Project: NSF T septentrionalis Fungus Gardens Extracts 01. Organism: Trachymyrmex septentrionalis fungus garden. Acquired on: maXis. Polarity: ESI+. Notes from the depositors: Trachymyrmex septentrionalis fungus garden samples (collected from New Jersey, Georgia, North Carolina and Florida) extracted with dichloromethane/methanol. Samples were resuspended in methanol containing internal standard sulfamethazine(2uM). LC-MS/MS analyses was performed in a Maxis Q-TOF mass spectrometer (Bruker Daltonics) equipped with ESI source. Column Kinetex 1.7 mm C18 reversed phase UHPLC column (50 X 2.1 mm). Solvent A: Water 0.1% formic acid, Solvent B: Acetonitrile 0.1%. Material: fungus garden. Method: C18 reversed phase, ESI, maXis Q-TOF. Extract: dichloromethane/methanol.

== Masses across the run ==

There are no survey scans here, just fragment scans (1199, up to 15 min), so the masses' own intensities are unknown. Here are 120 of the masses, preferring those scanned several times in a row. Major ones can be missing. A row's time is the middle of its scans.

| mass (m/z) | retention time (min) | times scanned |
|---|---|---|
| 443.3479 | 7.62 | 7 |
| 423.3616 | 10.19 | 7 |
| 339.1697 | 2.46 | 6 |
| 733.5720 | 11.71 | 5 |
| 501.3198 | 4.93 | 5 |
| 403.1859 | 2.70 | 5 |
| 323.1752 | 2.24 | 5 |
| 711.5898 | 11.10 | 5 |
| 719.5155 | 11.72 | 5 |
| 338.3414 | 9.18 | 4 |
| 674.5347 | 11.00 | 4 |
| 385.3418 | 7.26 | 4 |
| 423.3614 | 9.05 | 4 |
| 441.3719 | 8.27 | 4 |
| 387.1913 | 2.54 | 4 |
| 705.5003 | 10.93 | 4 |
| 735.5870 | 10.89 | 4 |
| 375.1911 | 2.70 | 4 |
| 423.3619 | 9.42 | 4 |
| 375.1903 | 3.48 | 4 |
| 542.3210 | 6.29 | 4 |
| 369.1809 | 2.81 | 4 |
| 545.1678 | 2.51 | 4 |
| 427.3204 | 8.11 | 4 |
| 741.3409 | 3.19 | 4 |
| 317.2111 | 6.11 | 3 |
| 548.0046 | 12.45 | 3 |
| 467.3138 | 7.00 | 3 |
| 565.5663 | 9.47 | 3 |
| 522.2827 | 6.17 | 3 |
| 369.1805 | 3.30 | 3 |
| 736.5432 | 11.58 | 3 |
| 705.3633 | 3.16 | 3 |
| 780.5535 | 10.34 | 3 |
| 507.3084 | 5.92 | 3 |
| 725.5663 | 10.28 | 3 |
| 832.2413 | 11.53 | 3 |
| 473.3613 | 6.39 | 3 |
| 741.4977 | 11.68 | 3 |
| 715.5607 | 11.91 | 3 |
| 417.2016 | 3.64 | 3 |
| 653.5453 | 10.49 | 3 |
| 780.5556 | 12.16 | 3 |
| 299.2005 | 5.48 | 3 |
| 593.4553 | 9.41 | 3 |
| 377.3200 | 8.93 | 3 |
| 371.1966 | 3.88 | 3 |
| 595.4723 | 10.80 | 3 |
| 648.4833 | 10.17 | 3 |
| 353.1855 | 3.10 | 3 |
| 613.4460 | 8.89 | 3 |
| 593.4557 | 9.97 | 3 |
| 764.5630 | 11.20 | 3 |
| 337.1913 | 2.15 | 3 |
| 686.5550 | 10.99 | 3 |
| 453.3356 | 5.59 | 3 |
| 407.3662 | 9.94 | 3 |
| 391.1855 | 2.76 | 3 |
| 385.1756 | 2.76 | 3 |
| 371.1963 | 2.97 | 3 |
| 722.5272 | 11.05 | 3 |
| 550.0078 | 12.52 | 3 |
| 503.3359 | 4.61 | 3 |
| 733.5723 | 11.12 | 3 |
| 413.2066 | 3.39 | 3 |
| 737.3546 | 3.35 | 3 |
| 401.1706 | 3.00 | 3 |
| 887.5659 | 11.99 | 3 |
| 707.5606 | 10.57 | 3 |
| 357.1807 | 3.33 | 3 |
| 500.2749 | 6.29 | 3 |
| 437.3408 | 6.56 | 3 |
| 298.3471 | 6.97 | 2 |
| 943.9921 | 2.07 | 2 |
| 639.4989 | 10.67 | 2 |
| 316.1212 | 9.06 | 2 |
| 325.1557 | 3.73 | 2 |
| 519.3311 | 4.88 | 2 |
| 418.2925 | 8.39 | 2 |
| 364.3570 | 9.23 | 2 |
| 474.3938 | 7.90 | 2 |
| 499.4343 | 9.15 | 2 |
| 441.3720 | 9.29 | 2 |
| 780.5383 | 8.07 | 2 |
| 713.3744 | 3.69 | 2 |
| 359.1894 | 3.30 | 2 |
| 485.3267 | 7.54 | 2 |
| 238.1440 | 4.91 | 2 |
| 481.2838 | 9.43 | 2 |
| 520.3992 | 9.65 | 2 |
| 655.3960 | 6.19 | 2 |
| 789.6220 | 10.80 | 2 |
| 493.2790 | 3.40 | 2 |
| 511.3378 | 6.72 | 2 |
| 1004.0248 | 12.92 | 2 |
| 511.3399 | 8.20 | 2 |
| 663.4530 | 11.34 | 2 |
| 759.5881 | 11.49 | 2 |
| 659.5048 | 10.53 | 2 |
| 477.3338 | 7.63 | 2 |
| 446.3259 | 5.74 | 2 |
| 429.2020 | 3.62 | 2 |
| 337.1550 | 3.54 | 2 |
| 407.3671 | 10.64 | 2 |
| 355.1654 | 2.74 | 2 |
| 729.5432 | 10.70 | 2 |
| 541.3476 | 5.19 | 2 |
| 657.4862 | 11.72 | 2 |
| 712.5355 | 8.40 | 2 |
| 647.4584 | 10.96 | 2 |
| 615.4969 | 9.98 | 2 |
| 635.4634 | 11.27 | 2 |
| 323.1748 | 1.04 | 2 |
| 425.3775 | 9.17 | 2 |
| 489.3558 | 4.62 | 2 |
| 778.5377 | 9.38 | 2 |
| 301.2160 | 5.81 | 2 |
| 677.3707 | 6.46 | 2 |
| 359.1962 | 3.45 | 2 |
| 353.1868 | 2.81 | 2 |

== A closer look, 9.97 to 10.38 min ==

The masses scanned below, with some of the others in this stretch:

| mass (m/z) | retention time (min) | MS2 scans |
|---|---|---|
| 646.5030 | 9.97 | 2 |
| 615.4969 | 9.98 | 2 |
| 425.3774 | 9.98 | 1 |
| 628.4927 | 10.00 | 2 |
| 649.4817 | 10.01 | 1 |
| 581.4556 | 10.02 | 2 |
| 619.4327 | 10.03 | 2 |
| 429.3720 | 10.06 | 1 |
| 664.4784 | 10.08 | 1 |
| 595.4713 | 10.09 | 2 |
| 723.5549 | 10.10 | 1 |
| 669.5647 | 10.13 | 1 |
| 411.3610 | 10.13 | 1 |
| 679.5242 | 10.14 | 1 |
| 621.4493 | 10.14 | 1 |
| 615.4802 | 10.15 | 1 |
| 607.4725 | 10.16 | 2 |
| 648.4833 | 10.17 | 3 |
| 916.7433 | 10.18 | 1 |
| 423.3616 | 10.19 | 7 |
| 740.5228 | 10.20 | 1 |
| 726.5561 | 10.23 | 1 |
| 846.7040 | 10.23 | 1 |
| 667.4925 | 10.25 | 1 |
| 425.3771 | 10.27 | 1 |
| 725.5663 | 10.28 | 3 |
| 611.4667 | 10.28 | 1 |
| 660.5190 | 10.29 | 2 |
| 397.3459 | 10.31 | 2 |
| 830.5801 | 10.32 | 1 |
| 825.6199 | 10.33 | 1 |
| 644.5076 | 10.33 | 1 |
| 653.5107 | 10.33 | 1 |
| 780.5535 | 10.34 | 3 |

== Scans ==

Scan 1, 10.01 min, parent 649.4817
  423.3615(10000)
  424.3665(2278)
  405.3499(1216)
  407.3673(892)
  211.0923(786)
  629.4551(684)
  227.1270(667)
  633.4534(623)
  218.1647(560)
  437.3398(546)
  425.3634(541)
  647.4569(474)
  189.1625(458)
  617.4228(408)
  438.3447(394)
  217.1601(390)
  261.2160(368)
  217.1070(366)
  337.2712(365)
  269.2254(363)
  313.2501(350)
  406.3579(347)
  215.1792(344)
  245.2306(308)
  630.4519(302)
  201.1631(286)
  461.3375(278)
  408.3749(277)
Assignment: Tentative composition C42H65O5+. Confidence 0.86.
Assigned peaks:
227.1270 C12H19O4+
405.3499 C30H45+
407.3673 C30H47+
423.3615 C30H47O+
437.3398 C30H45O2+
633.4534 C41H61O5+ (loss of CH4)

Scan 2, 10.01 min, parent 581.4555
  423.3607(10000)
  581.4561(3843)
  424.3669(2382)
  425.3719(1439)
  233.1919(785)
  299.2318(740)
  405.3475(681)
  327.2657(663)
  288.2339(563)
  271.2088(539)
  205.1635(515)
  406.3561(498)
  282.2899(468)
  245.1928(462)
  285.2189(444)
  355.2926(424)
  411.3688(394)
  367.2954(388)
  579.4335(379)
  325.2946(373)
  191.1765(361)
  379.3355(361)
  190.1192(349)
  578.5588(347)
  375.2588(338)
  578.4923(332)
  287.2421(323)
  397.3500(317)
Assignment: Tentative composition C38H61O4+. This scan alone may not settle the call. Confidence 0.85.
Assigned peaks:
423.3607 C30H47O+
581.4561 C38H61O4+ precursor

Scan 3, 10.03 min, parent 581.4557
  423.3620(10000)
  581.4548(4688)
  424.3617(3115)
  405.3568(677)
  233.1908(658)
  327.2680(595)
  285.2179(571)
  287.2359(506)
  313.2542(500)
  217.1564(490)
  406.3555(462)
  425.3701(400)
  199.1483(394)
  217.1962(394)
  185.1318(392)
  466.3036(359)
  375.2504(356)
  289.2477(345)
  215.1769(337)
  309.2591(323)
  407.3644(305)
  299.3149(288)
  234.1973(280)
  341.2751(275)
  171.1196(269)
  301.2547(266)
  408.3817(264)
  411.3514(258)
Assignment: Tentative composition C38H61O4+. Confidence 0.87.
Assigned peaks:
233.1908 C16H25O+
287.2359 C20H31O+
327.2680 C23H35O+
423.3620 C30H47O+
581.4548 C38H61O4+ precursor

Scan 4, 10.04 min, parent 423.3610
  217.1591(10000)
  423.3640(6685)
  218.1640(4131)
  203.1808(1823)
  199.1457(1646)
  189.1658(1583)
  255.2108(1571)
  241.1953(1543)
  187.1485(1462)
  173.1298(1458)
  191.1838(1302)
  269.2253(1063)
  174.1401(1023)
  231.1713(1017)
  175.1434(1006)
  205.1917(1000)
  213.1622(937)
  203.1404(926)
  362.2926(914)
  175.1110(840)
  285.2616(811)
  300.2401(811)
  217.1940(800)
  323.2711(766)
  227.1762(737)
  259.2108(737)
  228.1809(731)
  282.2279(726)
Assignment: Tentative composition C30H47O+. Confidence 0.54.
Assigned peaks:
174.1401 C13H18+•
175.1110 C12H15O+
187.1485 C14H19+
217.1591 C15H21O+
217.1940 C16H25+
241.1953 C18H25+
255.2108 C19H27+
269.2253 C20H29+
423.3640 C30H47O+ precursor

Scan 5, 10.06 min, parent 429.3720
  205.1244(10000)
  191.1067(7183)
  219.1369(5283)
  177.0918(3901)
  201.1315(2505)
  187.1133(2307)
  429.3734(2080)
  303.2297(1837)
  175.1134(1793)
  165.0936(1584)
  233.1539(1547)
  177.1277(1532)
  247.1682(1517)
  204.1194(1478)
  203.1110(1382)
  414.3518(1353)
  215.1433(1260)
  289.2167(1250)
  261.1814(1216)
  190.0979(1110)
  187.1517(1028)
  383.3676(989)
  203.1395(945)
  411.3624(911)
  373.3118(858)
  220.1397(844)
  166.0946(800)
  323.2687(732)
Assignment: Ion formula C29H49O2+; adduct and structure open. This scan alone may not settle the call.

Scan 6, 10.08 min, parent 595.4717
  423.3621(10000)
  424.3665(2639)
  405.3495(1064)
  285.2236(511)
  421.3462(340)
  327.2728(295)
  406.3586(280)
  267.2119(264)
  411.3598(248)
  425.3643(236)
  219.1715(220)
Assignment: Tentative composition C39H63O4+. Confidence 0.60.
Assigned peaks:
405.3495 C30H45+
423.3621 C30H47O+

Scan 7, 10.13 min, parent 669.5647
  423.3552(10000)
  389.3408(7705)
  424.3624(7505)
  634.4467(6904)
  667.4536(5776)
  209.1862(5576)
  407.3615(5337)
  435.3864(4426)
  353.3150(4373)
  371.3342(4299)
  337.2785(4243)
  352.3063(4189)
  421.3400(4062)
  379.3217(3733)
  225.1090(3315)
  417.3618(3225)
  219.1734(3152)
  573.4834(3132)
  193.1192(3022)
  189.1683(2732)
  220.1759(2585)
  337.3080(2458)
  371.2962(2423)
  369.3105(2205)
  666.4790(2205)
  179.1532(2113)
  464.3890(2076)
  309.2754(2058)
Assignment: Tentative composition C40H77O7+. This scan alone may not settle the call. Some main peaks are unassigned, so the spectrum may be mixed.

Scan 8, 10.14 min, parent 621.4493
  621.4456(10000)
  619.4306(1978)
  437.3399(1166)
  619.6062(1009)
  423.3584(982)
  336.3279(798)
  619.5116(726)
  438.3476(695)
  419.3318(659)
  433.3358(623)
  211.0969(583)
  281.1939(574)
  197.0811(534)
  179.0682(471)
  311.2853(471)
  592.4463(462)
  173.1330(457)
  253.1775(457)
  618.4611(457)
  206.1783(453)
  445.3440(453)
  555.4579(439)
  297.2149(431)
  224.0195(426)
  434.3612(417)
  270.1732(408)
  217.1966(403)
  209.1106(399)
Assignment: Tentative composition C38H62NaO5+. This ion alone may not settle the call.

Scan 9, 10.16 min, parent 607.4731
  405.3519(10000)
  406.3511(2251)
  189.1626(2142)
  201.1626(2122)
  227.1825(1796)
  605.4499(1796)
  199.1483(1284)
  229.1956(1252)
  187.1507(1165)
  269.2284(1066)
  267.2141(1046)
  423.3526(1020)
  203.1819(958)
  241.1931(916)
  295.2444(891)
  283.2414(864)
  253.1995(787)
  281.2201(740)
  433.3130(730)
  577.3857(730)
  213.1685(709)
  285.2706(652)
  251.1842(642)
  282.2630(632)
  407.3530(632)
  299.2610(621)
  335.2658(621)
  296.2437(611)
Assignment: Tentative composition C40H63O4+. This scan alone may not settle the call. Confidence 0.87.
Assigned peaks:
199.1483 C15H19+
201.1626 C15H21+
229.1956 C17H25+
283.2414 C21H31+
405.3519 C30H45+

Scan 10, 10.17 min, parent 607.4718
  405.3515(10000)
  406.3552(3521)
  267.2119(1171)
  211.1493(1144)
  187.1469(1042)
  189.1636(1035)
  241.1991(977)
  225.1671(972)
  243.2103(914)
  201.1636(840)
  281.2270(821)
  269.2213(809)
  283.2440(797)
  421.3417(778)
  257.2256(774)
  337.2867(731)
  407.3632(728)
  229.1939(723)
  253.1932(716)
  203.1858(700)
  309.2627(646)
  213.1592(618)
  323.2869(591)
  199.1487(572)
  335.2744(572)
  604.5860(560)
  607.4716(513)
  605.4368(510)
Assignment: Tentative composition C40H63O4+. Confidence 0.89.
Assigned peaks:
189.1636 C14H21+
199.1487 C15H19+
201.1636 C15H21+
229.1939 C17H25+
243.2103 C18H27+
257.2256 C19H29+
281.2270 C21H29+
335.2744 C25H35+
405.3515 C30H45+
607.4716 C40H63O4+ precursor

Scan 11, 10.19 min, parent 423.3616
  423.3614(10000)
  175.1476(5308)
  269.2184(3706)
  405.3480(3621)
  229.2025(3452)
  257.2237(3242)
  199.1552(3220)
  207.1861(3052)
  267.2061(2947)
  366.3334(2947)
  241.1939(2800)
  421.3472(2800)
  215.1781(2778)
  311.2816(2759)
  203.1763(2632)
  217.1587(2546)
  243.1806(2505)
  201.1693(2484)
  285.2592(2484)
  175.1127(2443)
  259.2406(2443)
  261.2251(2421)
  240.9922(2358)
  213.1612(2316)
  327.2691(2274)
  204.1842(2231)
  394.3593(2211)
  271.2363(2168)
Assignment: Tentative composition C30H47O+. Some main peaks are unassigned, so the spectrum may be mixed.

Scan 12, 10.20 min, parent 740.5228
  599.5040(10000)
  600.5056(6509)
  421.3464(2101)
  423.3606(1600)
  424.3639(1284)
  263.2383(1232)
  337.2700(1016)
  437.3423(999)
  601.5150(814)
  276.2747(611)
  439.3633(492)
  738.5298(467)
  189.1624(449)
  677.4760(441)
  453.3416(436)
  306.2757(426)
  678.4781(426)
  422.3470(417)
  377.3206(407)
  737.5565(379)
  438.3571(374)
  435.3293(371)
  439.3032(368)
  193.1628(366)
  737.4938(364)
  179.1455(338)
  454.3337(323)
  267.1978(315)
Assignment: Fragments are those of a phosphatidylethanolamine. Mass fits PE 36:4, C41H74NO8P, as [M+H]+.
Assigned peaks:
377.3206 C28H41+
599.5040 C39H67O4+

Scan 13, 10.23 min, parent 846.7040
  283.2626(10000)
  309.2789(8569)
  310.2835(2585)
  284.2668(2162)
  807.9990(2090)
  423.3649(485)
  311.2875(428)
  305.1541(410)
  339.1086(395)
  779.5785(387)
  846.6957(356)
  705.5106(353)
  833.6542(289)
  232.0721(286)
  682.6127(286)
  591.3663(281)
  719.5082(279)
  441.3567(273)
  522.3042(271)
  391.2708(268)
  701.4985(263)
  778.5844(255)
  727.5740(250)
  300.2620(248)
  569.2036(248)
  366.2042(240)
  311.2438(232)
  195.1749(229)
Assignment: C48H96NO10+; most likely C48H92O10 as [M+NH4]+. No structure assigned. Confidence 0.87. Class: Glycerolipids.
Chance of each structure for C48H92O10 [M+NH4]+:
CCCCCCCCC=CCCCCCCCC(=O)OCCOCCOCCOCCOCCOCCOCCOC(=O)CCCCCCCCCCCCCCC (in silico) 22%
not listed 78%
Assigned peaks:
283.2626 C18H35O2+
305.1541 C21H21O2+
309.2789 C20H37O2+
846.6957 C48H96NO10+ precursor

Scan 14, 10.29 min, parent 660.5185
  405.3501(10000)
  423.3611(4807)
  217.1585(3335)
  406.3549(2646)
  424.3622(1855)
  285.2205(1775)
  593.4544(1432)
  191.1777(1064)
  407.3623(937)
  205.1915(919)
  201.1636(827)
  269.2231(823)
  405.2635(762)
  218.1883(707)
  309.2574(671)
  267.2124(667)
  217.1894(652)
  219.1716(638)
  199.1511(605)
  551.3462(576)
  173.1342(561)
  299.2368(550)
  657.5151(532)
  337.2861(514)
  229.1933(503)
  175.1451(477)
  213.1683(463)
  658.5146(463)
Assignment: C40H70NO6+; most likely C40H66O6 as [M+NH4]+. No structure assigned.

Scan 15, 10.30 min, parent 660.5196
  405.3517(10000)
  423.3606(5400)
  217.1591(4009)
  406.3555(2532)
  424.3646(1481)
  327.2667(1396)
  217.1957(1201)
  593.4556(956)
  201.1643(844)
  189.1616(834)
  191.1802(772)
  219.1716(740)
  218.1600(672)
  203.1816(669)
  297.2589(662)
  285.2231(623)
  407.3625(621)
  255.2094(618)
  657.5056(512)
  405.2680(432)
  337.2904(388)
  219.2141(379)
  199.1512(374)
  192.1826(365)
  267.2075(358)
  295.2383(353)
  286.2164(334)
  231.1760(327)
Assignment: C40H70NO6+; most likely C40H66O6 as [M+NH4]+. No structure assigned.

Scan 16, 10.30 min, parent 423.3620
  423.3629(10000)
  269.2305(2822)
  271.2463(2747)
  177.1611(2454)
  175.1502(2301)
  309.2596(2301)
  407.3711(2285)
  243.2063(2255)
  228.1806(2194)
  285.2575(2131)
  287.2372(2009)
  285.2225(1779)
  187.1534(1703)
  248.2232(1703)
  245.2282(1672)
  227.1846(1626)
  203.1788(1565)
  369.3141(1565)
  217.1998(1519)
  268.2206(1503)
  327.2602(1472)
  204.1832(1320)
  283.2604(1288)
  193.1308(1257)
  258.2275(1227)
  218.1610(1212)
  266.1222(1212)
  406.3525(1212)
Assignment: Tentative composition C30H47O+. Some main peaks are unassigned, so the spectrum may be mixed.

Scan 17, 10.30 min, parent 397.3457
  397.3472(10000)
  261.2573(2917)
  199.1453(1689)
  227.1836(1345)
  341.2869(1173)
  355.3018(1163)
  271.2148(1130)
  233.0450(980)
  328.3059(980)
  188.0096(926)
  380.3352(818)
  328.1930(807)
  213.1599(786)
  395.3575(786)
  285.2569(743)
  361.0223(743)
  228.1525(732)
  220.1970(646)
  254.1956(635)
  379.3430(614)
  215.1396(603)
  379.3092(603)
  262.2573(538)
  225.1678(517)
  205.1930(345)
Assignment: Ion formula C28H45O+; adduct and structure open.

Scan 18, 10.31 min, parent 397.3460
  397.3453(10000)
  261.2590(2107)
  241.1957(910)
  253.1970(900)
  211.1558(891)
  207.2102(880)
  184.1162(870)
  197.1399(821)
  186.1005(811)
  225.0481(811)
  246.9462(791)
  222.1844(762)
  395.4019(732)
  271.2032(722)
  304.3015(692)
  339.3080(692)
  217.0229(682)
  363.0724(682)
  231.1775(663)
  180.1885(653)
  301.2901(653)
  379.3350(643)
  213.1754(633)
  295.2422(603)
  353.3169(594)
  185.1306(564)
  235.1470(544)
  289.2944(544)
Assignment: Tentative composition C28H45O+.

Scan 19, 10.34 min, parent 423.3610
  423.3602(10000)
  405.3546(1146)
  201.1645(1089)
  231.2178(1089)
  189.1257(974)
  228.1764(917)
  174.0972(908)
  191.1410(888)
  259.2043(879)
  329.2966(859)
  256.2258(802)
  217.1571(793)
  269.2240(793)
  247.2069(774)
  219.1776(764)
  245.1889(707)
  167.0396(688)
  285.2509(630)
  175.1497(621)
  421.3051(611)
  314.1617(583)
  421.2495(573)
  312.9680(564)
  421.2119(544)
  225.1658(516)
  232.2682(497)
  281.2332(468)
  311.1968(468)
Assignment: Tentative composition C30H47O+. This scan alone may not settle the call.

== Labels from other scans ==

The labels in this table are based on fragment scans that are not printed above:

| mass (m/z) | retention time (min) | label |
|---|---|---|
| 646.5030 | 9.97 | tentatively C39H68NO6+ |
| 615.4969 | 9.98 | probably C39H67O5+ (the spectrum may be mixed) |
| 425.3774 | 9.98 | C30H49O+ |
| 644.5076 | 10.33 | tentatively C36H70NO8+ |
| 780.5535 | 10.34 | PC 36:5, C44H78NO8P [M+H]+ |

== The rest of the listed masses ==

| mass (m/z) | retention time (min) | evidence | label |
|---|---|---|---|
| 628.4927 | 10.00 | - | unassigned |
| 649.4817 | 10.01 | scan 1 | tentatively C42H65O5+ |
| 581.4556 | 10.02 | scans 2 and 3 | tentatively C38H61O4+ |
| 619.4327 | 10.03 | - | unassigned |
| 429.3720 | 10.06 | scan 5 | probably C29H49O2+ |
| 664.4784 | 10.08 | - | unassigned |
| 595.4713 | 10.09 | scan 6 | tentatively C39H63O4+ |
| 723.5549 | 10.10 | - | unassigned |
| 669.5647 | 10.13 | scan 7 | tentatively C40H77O7+ (the spectrum may be mixed) |
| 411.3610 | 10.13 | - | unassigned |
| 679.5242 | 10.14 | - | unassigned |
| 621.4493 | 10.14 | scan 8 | tentatively C38H62NaO5+ |
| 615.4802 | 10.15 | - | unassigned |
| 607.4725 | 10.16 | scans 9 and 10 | tentatively C40H63O4+ |
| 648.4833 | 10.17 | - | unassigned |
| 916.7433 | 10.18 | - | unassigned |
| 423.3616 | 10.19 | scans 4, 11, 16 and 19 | tentatively C30H47O+ |
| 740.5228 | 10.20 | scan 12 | PE 36:4, C41H74NO8P [M+H]+ |
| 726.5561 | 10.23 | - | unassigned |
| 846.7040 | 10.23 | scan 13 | probably C48H92O10 [M+NH4]+ |
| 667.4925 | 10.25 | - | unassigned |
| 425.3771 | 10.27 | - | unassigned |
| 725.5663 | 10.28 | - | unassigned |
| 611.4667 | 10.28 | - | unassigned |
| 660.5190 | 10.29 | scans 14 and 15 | probably C40H66O6 [M+NH4]+ |
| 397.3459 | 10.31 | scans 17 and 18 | probably C28H45O+ |
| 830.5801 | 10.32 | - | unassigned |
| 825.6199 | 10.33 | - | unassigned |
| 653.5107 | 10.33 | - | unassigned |